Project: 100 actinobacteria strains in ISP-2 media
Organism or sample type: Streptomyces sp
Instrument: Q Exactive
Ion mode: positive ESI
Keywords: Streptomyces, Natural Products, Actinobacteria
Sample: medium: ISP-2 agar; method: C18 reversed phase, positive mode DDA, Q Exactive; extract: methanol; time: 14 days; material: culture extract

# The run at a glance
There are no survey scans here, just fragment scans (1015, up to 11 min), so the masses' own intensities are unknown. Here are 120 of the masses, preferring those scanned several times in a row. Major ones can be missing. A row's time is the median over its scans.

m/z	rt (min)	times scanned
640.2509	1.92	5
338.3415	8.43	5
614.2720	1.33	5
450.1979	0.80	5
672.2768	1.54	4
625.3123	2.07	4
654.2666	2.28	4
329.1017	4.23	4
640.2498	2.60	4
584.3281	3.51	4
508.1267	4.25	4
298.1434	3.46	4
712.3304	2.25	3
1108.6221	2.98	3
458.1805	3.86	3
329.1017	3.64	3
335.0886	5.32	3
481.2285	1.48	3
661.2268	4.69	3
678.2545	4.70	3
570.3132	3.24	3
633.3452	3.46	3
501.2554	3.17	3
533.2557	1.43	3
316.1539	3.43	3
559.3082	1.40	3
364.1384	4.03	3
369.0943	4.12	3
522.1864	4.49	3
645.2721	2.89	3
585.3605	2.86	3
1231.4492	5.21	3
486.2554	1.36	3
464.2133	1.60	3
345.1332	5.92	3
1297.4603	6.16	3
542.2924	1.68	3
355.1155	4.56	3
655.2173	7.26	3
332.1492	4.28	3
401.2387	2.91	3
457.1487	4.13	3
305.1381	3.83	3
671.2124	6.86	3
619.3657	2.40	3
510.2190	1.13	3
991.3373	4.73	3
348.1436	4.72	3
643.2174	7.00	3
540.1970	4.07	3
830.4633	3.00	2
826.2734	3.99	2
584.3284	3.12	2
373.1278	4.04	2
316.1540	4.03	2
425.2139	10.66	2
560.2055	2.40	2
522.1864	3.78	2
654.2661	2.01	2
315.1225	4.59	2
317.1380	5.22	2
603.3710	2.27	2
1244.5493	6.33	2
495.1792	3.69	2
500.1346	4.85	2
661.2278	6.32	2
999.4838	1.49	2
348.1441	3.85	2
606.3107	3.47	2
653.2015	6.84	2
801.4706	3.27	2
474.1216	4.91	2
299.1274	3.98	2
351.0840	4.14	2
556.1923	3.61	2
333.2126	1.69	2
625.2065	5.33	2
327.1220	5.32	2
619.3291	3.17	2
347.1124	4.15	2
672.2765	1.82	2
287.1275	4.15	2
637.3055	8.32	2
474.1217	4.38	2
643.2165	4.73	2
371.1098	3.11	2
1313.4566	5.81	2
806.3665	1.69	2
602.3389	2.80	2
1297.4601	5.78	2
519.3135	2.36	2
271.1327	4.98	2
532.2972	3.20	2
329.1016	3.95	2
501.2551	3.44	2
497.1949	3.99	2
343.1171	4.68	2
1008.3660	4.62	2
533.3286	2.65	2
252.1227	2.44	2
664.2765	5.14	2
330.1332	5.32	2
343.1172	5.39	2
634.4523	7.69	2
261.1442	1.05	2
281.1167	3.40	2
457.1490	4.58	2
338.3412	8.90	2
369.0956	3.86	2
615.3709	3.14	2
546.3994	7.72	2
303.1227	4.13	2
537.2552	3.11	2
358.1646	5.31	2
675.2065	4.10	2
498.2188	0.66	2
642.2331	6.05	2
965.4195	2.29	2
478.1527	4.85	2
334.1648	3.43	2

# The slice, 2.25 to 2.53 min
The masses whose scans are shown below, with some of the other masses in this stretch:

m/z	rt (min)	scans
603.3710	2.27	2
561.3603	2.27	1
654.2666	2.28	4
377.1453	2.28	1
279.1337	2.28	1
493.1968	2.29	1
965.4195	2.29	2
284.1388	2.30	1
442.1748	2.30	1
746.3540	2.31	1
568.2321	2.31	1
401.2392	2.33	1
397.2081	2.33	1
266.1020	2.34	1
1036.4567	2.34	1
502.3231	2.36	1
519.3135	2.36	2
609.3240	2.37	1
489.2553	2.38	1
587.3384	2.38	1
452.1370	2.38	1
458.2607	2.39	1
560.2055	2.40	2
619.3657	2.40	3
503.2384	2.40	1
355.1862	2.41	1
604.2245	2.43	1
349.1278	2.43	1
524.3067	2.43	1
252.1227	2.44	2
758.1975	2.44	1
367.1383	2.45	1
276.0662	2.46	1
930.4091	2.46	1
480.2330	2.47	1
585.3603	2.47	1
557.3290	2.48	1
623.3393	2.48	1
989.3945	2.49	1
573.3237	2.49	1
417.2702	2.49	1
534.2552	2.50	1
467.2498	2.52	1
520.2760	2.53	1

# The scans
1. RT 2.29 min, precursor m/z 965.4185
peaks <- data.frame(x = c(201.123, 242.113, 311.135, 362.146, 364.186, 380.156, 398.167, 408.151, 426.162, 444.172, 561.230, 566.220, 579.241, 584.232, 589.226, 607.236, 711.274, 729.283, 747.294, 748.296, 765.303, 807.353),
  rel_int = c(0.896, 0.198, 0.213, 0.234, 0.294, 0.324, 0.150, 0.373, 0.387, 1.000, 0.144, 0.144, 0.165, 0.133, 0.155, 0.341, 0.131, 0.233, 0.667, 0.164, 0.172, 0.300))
No confident formula. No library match.

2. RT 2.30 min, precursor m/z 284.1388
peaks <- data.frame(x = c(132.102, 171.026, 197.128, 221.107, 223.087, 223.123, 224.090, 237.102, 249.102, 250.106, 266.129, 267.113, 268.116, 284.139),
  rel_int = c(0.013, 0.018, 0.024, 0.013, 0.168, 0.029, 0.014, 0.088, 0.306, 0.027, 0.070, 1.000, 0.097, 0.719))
C16H18N3O2+; most likely C16H17N3O2 as [M+H]+. No structure assigned.
Peaks:
- 223.087: C14H11N2O+ (C2H7NO lost)
- 237.102: C15H13N2O+ (CH5NO lost)
- 249.102: C16H13N2O+ (H2O + NH3 lost)
- 266.129: C16H16N3O+ (H2O lost)
- 267.113: C16H15N2O2+ (NH3 lost)
- 284.139: precursor

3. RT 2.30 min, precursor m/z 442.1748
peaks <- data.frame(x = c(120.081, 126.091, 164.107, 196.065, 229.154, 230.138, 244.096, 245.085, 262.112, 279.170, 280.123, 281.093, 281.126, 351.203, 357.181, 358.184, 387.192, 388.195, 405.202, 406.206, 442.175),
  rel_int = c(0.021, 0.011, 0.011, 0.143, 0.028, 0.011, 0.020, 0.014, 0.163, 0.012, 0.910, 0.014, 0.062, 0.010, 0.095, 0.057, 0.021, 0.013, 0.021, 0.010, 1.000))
Precursor loses C6H10O5 to 280.123, C6H12O6 to 262.112. No confident formula. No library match.

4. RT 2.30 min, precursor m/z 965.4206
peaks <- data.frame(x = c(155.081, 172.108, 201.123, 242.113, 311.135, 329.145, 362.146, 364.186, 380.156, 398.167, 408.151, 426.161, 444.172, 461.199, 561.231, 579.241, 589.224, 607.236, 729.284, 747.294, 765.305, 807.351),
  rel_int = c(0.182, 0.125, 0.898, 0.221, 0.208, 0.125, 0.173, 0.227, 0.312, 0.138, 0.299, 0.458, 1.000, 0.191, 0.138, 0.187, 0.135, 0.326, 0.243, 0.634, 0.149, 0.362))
Fragments with one fitting formula: 172.108 C7H14N3O2+, 155.081 C7H11N2O2+. No confident formula. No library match.

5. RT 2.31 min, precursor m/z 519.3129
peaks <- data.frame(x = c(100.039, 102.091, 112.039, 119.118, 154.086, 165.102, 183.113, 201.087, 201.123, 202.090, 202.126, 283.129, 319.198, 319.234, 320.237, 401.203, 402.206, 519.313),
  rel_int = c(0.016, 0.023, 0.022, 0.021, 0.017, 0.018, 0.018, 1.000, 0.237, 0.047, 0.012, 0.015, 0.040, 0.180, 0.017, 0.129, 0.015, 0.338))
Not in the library, but it fragments like deferoxamine (CC(=O)N(O)CCCCCNC(=O)CCC(=O)N(O)CCCCCNC(=O)CCC(=O)N(O)CCCCCN) offset by -42.0470 = -C3H6. 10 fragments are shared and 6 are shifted. Ion C22H43N6O8+, neutral C22H42N6O8. Treat the relationship as a lead only.
Peaks:
- 100.039: C4H6NO2+
- 102.091: C5H12NO+
- 112.039: C5H6NO2+
- 119.118: C5H15N2O+
- 154.086: C8H12NO2+
- 165.102: C9H13N2O+
- 183.113: C9H15N2O2+
- 201.087: C8H13N2O4+
- 201.123: C9H17N2O3+
- 319.198: C13H27N4O5+
- 319.234: C14H31N4O4+
- 401.203: C17H29N4O7+
- 519.313: precursor

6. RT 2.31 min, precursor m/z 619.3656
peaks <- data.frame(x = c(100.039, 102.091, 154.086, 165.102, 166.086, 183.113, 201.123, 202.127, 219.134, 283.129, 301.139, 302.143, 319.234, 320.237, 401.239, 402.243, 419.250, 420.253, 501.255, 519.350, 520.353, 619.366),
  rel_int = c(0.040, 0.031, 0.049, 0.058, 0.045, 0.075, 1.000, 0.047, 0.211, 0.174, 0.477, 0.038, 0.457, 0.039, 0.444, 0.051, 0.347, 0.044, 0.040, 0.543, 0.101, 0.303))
Likely Desferrioxamine G1, NCCCCCN(O)C(=O)CCC(O)=NCCCCCN(O)C(=O)CCC(O)=NCCCCCN(O)C(=O)CCC(=O)O or a close isomer (C27H50N6O10, [M+H]+).
Possible structures for C27H50N6O10 [M+H]+ (probability):
- 48% Desferrioxamine G1, NCCCCCN(O)C(=O)CCC(O)=NCCCCCN(O)C(=O)CCC(O)=NCCCCCN(O)C(=O)CCC(=O)O
- 52% other
Peaks:
- 154.086: C8H12NO2+
- 165.102: C9H13N2O+
- 166.086: C9H12NO2+
- 183.113: C9H15N2O2+
- 201.123: C9H17N2O3+
- 219.134: C9H19N2O4+
- 283.129: C13H19N2O5+
- 319.234: C14H31N4O4+
- 419.250: C18H35N4O7+
- 519.350: C23H47N6O7+
- 619.366: precursor

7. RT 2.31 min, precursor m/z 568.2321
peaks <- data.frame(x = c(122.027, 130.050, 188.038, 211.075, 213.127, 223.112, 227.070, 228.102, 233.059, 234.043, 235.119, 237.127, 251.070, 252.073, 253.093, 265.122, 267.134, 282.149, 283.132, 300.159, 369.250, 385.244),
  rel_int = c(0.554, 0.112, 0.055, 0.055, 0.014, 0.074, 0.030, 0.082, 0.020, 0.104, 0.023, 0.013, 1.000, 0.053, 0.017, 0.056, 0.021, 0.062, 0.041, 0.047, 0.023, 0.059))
Fragments with one fitting formula: 130.050 C5H8NO3+. Candidate ion formulas, none certain: C26H38N3O9S+, score 0.15. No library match.

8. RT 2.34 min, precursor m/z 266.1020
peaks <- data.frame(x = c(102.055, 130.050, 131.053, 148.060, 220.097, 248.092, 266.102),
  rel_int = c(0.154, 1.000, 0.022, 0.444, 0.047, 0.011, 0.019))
Likely N-Phenylacetylglutamic acid, O=C(O)CCC(NC(=O)Cc1ccccc1)C(=O)O (C13H15NO5, [M+H]+).
Possible structures for C13H15NO5 [M+H]+ (probability):
- 83% N-Phenylacetylglutamic acid, O=C(O)CCC(NC(=O)Cc1ccccc1)C(=O)O
- 17% other
Peaks:
- 102.055: C4H8NO2+
- 130.050: C5H8NO3+
- 148.060: C5H10NO4+ from *NC(CCC(=O)O)C(=O)O
- 220.097: C12H14NO3+ (CH2O2 lost)
- 266.102: precursor

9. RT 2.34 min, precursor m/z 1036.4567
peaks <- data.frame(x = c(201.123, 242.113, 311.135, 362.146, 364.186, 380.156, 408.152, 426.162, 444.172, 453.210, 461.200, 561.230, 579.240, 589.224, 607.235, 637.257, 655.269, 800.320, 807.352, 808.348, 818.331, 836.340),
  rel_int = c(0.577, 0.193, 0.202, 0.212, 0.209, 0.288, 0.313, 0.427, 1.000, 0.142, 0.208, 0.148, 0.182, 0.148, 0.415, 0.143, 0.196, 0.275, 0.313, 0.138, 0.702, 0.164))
No confident formula. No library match.

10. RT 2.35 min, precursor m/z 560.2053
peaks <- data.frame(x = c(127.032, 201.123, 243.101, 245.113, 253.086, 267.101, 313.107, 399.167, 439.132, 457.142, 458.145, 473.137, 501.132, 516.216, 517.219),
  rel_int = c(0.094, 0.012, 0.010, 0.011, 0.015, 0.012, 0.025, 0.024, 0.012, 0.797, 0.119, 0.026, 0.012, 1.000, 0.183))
Precursor loses CO2 to 516.216. Candidate ion formulas, none certain: C27H34N3O8S+, score 0.11. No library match.

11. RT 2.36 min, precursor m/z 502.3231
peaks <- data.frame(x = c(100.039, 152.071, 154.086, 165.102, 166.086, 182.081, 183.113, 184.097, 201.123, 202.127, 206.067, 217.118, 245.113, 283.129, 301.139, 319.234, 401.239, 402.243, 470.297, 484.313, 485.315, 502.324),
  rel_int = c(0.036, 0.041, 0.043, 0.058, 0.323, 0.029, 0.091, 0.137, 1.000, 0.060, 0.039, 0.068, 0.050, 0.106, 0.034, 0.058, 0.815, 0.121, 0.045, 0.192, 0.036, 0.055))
Tentatively NCCCCCN(O)C(=O)CCC(=O)NCCCCCN(O)C(=O)CCC(=O)NCCCCC=O (C23H43N5O7, [M+H]+).
Possible structures for C23H43N5O7 [M+H]+ (probability):
- 70% NCCCCCN(O)C(=O)CCC(=O)NCCCCCN(O)C(=O)CCC(=O)NCCCCC=O
- 30% other
Peaks:
- 152.071: C8H10NO2+
- 154.086: C8H12NO2+
- 165.102: C9H13N2O+
- 166.086: C9H12NO2+
- 183.113: C9H15N2O2+
- 184.097: C9H14NO3+
- 201.123: C9H17N2O3+
- 217.118: C9H17N2O4+
- 245.113: C10H17N2O5+
- 283.129: C13H19N2O5+
- 319.234: C14H31N4O4+
- 401.239: C18H33N4O6+
- 470.297: C22H40N5O6+ (CH4O lost)
- 484.313: C23H42N5O6+ (H2O lost)
- 502.324: precursor

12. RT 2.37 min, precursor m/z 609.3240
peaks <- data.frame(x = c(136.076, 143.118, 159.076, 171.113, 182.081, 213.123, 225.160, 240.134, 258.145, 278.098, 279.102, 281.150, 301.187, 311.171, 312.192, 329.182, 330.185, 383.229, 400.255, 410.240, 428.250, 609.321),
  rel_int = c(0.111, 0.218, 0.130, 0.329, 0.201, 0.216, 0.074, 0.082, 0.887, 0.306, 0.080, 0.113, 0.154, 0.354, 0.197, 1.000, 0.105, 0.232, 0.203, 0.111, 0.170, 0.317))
Best ion formula, uncertain: C28H45N6O9+.
Peaks:
- 136.076: C8H10NO+
- 143.118: C7H15N2O+
- 159.076: C6H11N2O3+
- 171.113: C8H15N2O2+
- 182.081: C9H12NO3+
- 213.123: C10H17N2O3+
- 225.160: C12H21N2O2+
- 240.134: C11H18N3O3+
- 258.145: C11H20N3O4+
- 278.098: C9H16N3O7+
- 301.187: C13H25N4O4+
- 311.171: C14H23N4O4+
- 312.192: C15H26N3O4+
- 428.250: C19H34N5O6+
- 609.321: precursor

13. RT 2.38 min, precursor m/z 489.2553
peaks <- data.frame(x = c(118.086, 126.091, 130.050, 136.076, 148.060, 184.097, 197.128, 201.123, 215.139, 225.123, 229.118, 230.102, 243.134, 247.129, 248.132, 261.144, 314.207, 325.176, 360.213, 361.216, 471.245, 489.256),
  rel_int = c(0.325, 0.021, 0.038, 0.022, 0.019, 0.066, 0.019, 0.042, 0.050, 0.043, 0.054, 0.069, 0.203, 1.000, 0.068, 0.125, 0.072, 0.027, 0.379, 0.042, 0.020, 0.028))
C21H37N4O9+; most likely C21H36N4O9 as [M+H]+. No structure assigned. Likely class: Carboxylic acids and derivatives.
Peaks:
- 118.086: C5H12NO2+
- 184.097: C9H14NO3+
- 201.123: C9H17N2O3+
- 215.139: C10H19N2O3+
- 225.123: C11H17N2O3+
- 229.118: C10H17N2O4+
- 230.102: C10H16NO5+
- 243.134: C11H19N2O4+
- 247.129: C10H19N2O5+
- 261.144: C11H21N2O5+
- 314.207: C15H28N3O4+
- 360.213: C16H30N3O6+
- 489.256: precursor

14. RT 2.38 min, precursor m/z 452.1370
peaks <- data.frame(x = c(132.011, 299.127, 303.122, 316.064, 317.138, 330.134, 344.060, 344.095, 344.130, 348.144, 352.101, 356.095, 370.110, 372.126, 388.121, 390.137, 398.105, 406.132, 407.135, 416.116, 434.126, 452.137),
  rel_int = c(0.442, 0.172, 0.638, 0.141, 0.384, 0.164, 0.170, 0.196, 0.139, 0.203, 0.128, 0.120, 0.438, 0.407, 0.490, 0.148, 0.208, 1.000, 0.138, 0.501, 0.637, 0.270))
Precursor loses H2O to 434.126, 2 H2O to 416.116, CH2O2 to 406.132, CH2O2 + H2O to 388.121. Candidate ion formulas, none certain: C21H26NO8S+, score 0.89. Top candidate: [M+H]+ of C21H25NO8S. If C21H26NO8S+: fragment formulas: 434.126 C21H24NO7S+, 416.116 C21H22NO6S+, 406.132 C20H24NO6S+, 398.105 C21H20NO5S+, 390.137 C20H24NO5S+, 388.121 C20H22NO5S+, 372.126 C20H22NO4S+, 370.110 C20H20NO4S+, 356.095 C19H18NO4S+, 352.101 C20H18NO3S+, 348.144 C18H22NO6+, 344.130 C19H22NO3S+, 344.095 C18H18NO4S+, 330.134 C18H20NO5+, 317.138 C18H21O5+, 316.064 C16H14NO4S+, 303.122 C17H19O5+, 299.127 C18H19O4+, 132.011 C4H6NO2S+. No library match.

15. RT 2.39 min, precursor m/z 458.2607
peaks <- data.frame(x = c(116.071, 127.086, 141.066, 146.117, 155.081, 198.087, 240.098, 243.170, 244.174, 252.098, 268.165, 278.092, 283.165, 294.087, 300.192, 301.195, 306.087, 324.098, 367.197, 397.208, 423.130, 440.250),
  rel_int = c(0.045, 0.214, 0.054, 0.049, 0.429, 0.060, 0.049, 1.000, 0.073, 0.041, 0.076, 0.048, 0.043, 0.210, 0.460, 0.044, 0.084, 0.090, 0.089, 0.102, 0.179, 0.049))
Best ion formula, uncertain: C20H36N5O7+.
Peaks:
- 116.071: C5H10NO2+
- 127.086: C6H11N2O+
- 141.066: C6H9N2O2+
- 146.117: C7H16NO2+
- 155.081: C7H11N2O2+
- 198.087: C8H12N3O3+
- 240.098: C10H14N3O4+
- 243.170: C12H23N2O3+
- 252.098: C11H14N3O4+
- 268.165: C13H22N3O3+
- 283.165: C14H23N2O4+
- 300.192: C14H26N3O4+
- 367.197: C17H27N4O5+ (C3H9NO2 lost)
- 397.208: C18H29N4O6+ (C2H7NO lost)
- 440.250: C20H34N5O6+ (H2O lost)

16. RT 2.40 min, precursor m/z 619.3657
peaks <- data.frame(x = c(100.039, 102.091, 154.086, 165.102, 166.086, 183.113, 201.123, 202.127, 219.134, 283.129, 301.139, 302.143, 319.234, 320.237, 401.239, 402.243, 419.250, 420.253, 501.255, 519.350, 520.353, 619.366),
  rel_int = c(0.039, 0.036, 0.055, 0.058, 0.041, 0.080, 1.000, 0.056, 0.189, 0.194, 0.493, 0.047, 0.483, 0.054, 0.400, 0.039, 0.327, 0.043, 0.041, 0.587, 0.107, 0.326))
Likely Desferrioxamine G1, NCCCCCN(O)C(=O)CCC(O)=NCCCCCN(O)C(=O)CCC(O)=NCCCCCN(O)C(=O)CCC(=O)O or a close isomer (C27H50N6O10, [M+H]+).
Possible structures for C27H50N6O10 [M+H]+ (probability):
- 48% Desferrioxamine G1, NCCCCCN(O)C(=O)CCC(O)=NCCCCCN(O)C(=O)CCC(O)=NCCCCCN(O)C(=O)CCC(=O)O
- 52% other
Peaks:
- 154.086: C8H12NO2+
- 165.102: C9H13N2O+
- 166.086: C9H12NO2+
- 183.113: C9H15N2O2+
- 201.123: C9H17N2O3+
- 219.134: C9H19N2O4+
- 283.129: C13H19N2O5+
- 319.234: C14H31N4O4+
- 419.250: C18H35N4O7+
- 501.255: C22H37N4O9+
- 519.350: C23H47N6O7+
- 619.366: precursor

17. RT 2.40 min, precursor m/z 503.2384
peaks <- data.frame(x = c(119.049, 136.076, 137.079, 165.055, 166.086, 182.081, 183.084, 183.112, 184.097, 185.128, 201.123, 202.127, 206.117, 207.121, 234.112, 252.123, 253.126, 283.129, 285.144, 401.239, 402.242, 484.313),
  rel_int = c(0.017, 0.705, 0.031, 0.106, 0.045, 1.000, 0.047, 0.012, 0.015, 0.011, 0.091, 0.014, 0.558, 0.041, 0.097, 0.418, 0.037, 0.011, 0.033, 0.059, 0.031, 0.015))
Composition C26H35N2O8+; not identified further. Likely class: Carboxylic acids and derivatives.
Peaks:
- 136.076: C8H10NO+
- 165.055: C9H9O3+
- 166.086: C9H12NO2+
- 182.081: C9H12NO3+
- 201.123: C9H17N2O3+
- 206.117: C12H16NO2+
- 234.112: C13H16NO3+
- 252.123: C13H18NO4+

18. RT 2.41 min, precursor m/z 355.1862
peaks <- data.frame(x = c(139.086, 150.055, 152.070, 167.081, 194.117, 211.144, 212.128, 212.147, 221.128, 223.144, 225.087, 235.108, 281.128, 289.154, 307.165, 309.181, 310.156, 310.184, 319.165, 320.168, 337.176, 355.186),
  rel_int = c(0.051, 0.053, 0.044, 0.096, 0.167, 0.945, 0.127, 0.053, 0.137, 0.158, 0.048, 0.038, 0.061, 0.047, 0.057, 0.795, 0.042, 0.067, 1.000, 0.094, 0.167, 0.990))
[M+H]+ of C17H26N2O6; a weak lead is CC(C)CC1C(=O)N2CCCC2C2(O)OC(C(=O)O)(C(C)C)C(=O)N12 or something close to it.
Possible structures for C17H26N2O6 [M+H]+ (probability):
- 27% CC(C)CC1C(=O)N2CCCC2C2(O)OC(C(=O)O)(C(C)C)C(=O)N12
- 73% other
Peaks:
- 139.086: C7H11N2O+
- 150.055: C8H8NO2+
- 152.070: C8H10NO2+
- 167.081: C8H11N2O2+
- 194.117: C11H16NO2+
- 211.144: C11H19N2O2+
- 212.128: C11H18NO3+
- 221.128: C12H17N2O2+
- 223.144: C12H19N2O2+
- 225.087: C10H13N2O4+
- 289.154: C16H21N2O3+
- 307.165: C16H23N2O4+ (CH4O2 lost)
- 309.181: C16H25N2O4+ (CH2O2 lost)
- 319.165: C17H23N2O4+ (2 H2O lost)
- 337.176: C17H25N2O5+ (H2O lost)
- 355.186: precursor

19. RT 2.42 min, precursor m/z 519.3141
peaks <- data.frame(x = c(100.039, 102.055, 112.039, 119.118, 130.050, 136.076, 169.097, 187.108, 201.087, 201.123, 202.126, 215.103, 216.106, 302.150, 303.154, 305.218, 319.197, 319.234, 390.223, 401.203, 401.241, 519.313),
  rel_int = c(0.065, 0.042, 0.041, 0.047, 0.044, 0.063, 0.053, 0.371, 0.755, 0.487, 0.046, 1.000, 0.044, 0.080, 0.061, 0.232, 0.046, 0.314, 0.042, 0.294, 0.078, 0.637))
C22H43N6O8+; most likely C22H42N6O8 as [M+H]+. No structure assigned. Likely class: Fatty Acyls.
Peaks:
- 100.039: C4H6NO2+
- 102.055: C4H8NO2+
- 112.039: C5H6NO2+
- 119.118: C5H15N2O+
- 130.050: C5H8NO3+
- 136.076: C8H10NO+
- 169.097: C8H13N2O2+
- 187.108: C8H15N2O3+
- 201.087: C8H13N2O4+
- 201.123: C9H17N2O3+
- 215.103: C9H15N2O4+
- 305.218: C13H29N4O4+
- 319.197: C13H27N4O5+
- 319.234: C14H31N4O4+
- 390.223: C17H32N3O7+
- 401.203: C17H29N4O7+
- 519.313: precursor

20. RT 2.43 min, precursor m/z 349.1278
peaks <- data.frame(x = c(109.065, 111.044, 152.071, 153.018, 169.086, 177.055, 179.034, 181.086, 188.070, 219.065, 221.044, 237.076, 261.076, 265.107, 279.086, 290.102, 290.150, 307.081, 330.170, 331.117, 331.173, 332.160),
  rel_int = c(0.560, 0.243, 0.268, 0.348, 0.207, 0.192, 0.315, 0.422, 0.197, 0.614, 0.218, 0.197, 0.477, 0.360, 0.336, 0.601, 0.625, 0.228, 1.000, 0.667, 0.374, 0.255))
Precursor loses H2O to 331.117, C3H6 to 307.081. Fragments with one fitting formula: 152.071 C8H10NO2+, 111.044 C6H7O2+, 109.065 C7H9O+. No confident formula. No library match.

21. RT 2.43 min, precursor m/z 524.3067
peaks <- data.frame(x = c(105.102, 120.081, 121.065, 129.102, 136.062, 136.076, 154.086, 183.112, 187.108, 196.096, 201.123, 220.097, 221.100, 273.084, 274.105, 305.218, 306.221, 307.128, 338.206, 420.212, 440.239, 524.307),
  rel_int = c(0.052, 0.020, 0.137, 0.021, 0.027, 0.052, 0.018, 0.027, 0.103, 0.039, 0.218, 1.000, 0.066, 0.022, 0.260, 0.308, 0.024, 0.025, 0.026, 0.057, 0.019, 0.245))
Appears at about the same time as scan 11, and the two masses fit one molecule, C23H43N5O7, as [M+H]+ there and [M+Na]+ here. That would make the ion C23H43N5NaO7+.
Peaks:
- 105.102: C4H13N2O+
- 121.065: C8H9O+
- 136.076: C8H10NO+
- 187.108: C8H15N2O3+
- 201.123: C9H17N2O3+
- 220.097: C12H14NO3+
- 274.105: C13H17NNaO4+
- 305.218: C13H29N4O4+
- 524.307: precursor

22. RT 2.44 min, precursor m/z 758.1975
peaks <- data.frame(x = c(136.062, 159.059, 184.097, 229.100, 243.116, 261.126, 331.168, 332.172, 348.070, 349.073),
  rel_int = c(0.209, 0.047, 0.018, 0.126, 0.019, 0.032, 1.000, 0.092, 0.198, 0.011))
Composition C25H42N7O14P2S+; not identified further.
Peaks:
- 136.062: C5H6N5+
- 159.059: C6H11N2OS+

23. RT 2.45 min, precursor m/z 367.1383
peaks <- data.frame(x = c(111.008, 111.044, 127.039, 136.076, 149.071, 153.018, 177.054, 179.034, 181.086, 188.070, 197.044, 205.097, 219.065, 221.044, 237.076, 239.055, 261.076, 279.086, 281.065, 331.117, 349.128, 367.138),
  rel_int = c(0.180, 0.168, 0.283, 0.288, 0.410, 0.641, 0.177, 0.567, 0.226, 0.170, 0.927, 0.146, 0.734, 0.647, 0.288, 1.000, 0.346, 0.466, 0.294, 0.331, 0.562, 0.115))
C18H23O8+; most likely C18H22O8 as [M+H]+. No structure assigned.
Peaks:
- 111.008: C5H3O3+
- 111.044: C6H7O2+
- 127.039: C6H7O3+
- 153.018: C7H5O4+
- 177.054: C10H9O3+
- 179.034: C9H7O4+
- 181.086: C10H13O3+
- 197.044: C9H9O5+
- 219.065: C12H11O4+
- 221.044: C11H9O5+
- 237.076: C12H13O5+
- 239.055: C11H11O6+
- 261.076: C14H13O5+
- 279.086: C14H15O6+ (C4H8O2 lost)
- 281.065: C13H13O7+ (C5H10O lost)
- 331.117: C18H19O6+ (2 H2O lost)
- 349.128: C18H21O7+ (H2O lost)
- 367.138: precursor

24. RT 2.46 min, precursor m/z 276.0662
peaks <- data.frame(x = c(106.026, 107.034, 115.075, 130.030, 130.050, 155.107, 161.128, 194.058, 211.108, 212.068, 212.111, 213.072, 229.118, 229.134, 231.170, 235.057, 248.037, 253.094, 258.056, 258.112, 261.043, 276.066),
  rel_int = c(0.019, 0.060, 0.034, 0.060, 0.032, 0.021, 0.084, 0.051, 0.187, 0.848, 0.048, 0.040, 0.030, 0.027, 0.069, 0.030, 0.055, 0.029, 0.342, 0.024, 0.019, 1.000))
Best ion formula, uncertain: C12H15NNaO3S+.
Peaks:
- 115.075: C6H11O2+
- 130.030: C3H9NNaOS+
- 212.068: C11H11NNaO2+ (CH4OS lost)
- 258.056: C12H13NNaO2S+ (H2O lost)
- 276.066: precursor

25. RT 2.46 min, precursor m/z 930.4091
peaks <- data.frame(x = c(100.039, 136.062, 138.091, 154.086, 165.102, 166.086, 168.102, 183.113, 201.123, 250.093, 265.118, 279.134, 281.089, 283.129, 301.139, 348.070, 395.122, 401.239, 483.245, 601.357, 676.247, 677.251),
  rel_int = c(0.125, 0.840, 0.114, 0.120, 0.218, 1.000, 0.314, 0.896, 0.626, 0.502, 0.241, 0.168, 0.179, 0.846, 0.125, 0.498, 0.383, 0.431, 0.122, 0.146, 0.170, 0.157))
Fragments with one fitting formula: 165.102 C9H13N2O+, 154.086 C8H12NO2+, 138.091 C8H12NO+, 136.062 C5H6N5+, 100.039 C4H6NO2+. Commonly read as 136.062 (protonated adenine), though other structures fit. No confident formula. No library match.

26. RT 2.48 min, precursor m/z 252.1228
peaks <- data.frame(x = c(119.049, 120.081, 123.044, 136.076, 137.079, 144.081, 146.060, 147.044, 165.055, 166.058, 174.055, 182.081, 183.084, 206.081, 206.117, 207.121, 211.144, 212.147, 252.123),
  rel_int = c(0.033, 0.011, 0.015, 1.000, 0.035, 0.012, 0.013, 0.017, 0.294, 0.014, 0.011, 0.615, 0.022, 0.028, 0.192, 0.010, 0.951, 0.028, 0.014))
[M+H]+ of C13H17NO4; a weak lead is Tyr-C4:0, CCCC(=O)NC(Cc1ccc(O)cc1)C(=O)O or something close to it.
Possible structures for C13H17NO4 [M+H]+ (probability):
- 31% Tyr-C4:0, CCCC(=O)NC(Cc1ccc(O)cc1)C(=O)O
- 7% CC(C)C(=O)NC(Cc1ccc(O)cc1)C(=O)O
- 62% other
Peaks:
- 136.076: C8H10NO+
- 165.055: C9H9O3+ (C4H9NO lost)
- 182.081: C9H12NO3+ (C4H6O lost)
- 206.117: C12H16NO2+ (CH2O2 lost)
- 252.123: precursor

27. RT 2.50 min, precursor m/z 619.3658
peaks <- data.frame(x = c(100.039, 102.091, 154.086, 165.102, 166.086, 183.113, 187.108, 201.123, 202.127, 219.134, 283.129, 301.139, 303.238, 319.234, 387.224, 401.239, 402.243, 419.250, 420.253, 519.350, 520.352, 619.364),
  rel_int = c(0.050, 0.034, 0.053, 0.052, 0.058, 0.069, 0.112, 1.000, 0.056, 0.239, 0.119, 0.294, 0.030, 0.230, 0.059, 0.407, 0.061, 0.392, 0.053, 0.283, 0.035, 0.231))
C27H51N6O10+; most likely C27H50N6O10 as [M+H]+. No structure assigned. Likely class: Fatty Acyls.
Peaks:
- 100.039: C4H6NO2+
- 154.086: C8H12NO2+
- 165.102: C9H13N2O+
- 166.086: C9H12NO2+
- 183.113: C9H15N2O2+
- 187.108: C8H15N2O3+
- 201.123: C9H17N2O3+
- 219.134: C9H19N2O4+
- 319.234: C14H31N4O4+
- 387.224: C17H31N4O6+
- 419.250: C18H35N4O7+
- 519.350: C23H47N6O7+
- 619.364: precursor

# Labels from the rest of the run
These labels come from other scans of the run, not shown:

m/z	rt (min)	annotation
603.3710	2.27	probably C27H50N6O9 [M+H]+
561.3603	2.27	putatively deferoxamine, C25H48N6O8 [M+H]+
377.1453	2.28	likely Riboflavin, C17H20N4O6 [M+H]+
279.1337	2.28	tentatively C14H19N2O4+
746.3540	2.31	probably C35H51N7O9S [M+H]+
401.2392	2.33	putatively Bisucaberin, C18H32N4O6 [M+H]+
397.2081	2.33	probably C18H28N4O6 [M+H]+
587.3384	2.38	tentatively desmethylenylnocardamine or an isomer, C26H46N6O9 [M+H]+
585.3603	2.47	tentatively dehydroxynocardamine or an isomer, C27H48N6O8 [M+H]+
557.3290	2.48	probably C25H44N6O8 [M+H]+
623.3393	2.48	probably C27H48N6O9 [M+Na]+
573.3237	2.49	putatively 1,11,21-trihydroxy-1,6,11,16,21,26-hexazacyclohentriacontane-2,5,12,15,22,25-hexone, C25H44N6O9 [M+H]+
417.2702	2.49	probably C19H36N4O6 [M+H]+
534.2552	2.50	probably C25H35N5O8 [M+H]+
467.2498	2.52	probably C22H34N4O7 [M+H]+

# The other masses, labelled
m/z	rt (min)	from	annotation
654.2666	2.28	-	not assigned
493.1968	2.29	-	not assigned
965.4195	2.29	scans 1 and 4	not assigned
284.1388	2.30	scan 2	probably C16H17N3O2 [M+H]+
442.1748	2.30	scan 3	not assigned
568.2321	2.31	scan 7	not assigned
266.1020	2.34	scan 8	likely N-Phenylacetylglutamic acid, C13H15NO5 [M+H]+
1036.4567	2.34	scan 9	not assigned
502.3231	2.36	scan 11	tentatively NCCCCCN(O)C(=O)CCC(=O)NCCCCCN(O)C(=O)CCC(=O)NCCCCC=O, C23H43N5O7 [M+H]+
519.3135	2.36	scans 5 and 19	probably C22H42N6O8 [M+H]+
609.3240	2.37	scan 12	tentatively C28H45N6O9+
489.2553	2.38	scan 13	probably C21H36N4O9 [M+H]+
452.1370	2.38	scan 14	not assigned
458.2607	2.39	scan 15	tentatively C20H36N5O7+
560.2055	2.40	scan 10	not assigned
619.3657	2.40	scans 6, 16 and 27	likely Desferrioxamine G1 or an isomer, C27H50N6O10 [M+H]+
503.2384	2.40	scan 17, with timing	probably [2M+H]+ of the molecule that gives 252.1227 (tentatively Tyr-C4:0 or an isomer)
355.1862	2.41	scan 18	tentatively CC(C)CC1C(=O)N2CCCC2C2(O)OC(C(=O)O)(C(C)C)C(=O)N12 or an isomer, C17H26N2O6 [M+H]+
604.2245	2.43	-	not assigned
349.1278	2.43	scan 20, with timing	probably [M+H-H2O]+ of the molecule that gives 367.1383 (C18H22O8)
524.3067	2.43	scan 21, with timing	probably [M+Na]+ of the molecule that gives 502.3231 (C23H43N5O7)
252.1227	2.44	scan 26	tentatively Tyr-C4:0 or an isomer, C13H17NO4 [M+H]+
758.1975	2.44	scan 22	C25H42N7O14P2S+
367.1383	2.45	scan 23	probably C18H22O8 [M+H]+
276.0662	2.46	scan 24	tentatively C12H15NNaO3S+
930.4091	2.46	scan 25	not assigned
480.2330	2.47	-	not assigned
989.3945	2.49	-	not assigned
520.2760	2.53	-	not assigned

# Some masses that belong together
- At 2.36 min, 2 masses probably come from one molecule, tentatively NCCCCCN(O)C(=O)CCC(=O)NCCCCCN(O)C(=O)CCC(=O)NCCCCC=O (C23H43N5O7): 502.3231 [M+H]+ and 524.3067 [M+Na]+.
- At 2.44 min, 2 masses probably come from one molecule, tentatively Tyr-C4:0 or an isomer (C13H17NO4): 252.1227 [M+H]+ and 503.2384 [2M+H]+.
- At 2.45 min, 2 masses probably come from one molecule, C18H22O8: 367.1383 [M+H]+ and 349.1278 [M+H-H2O]+.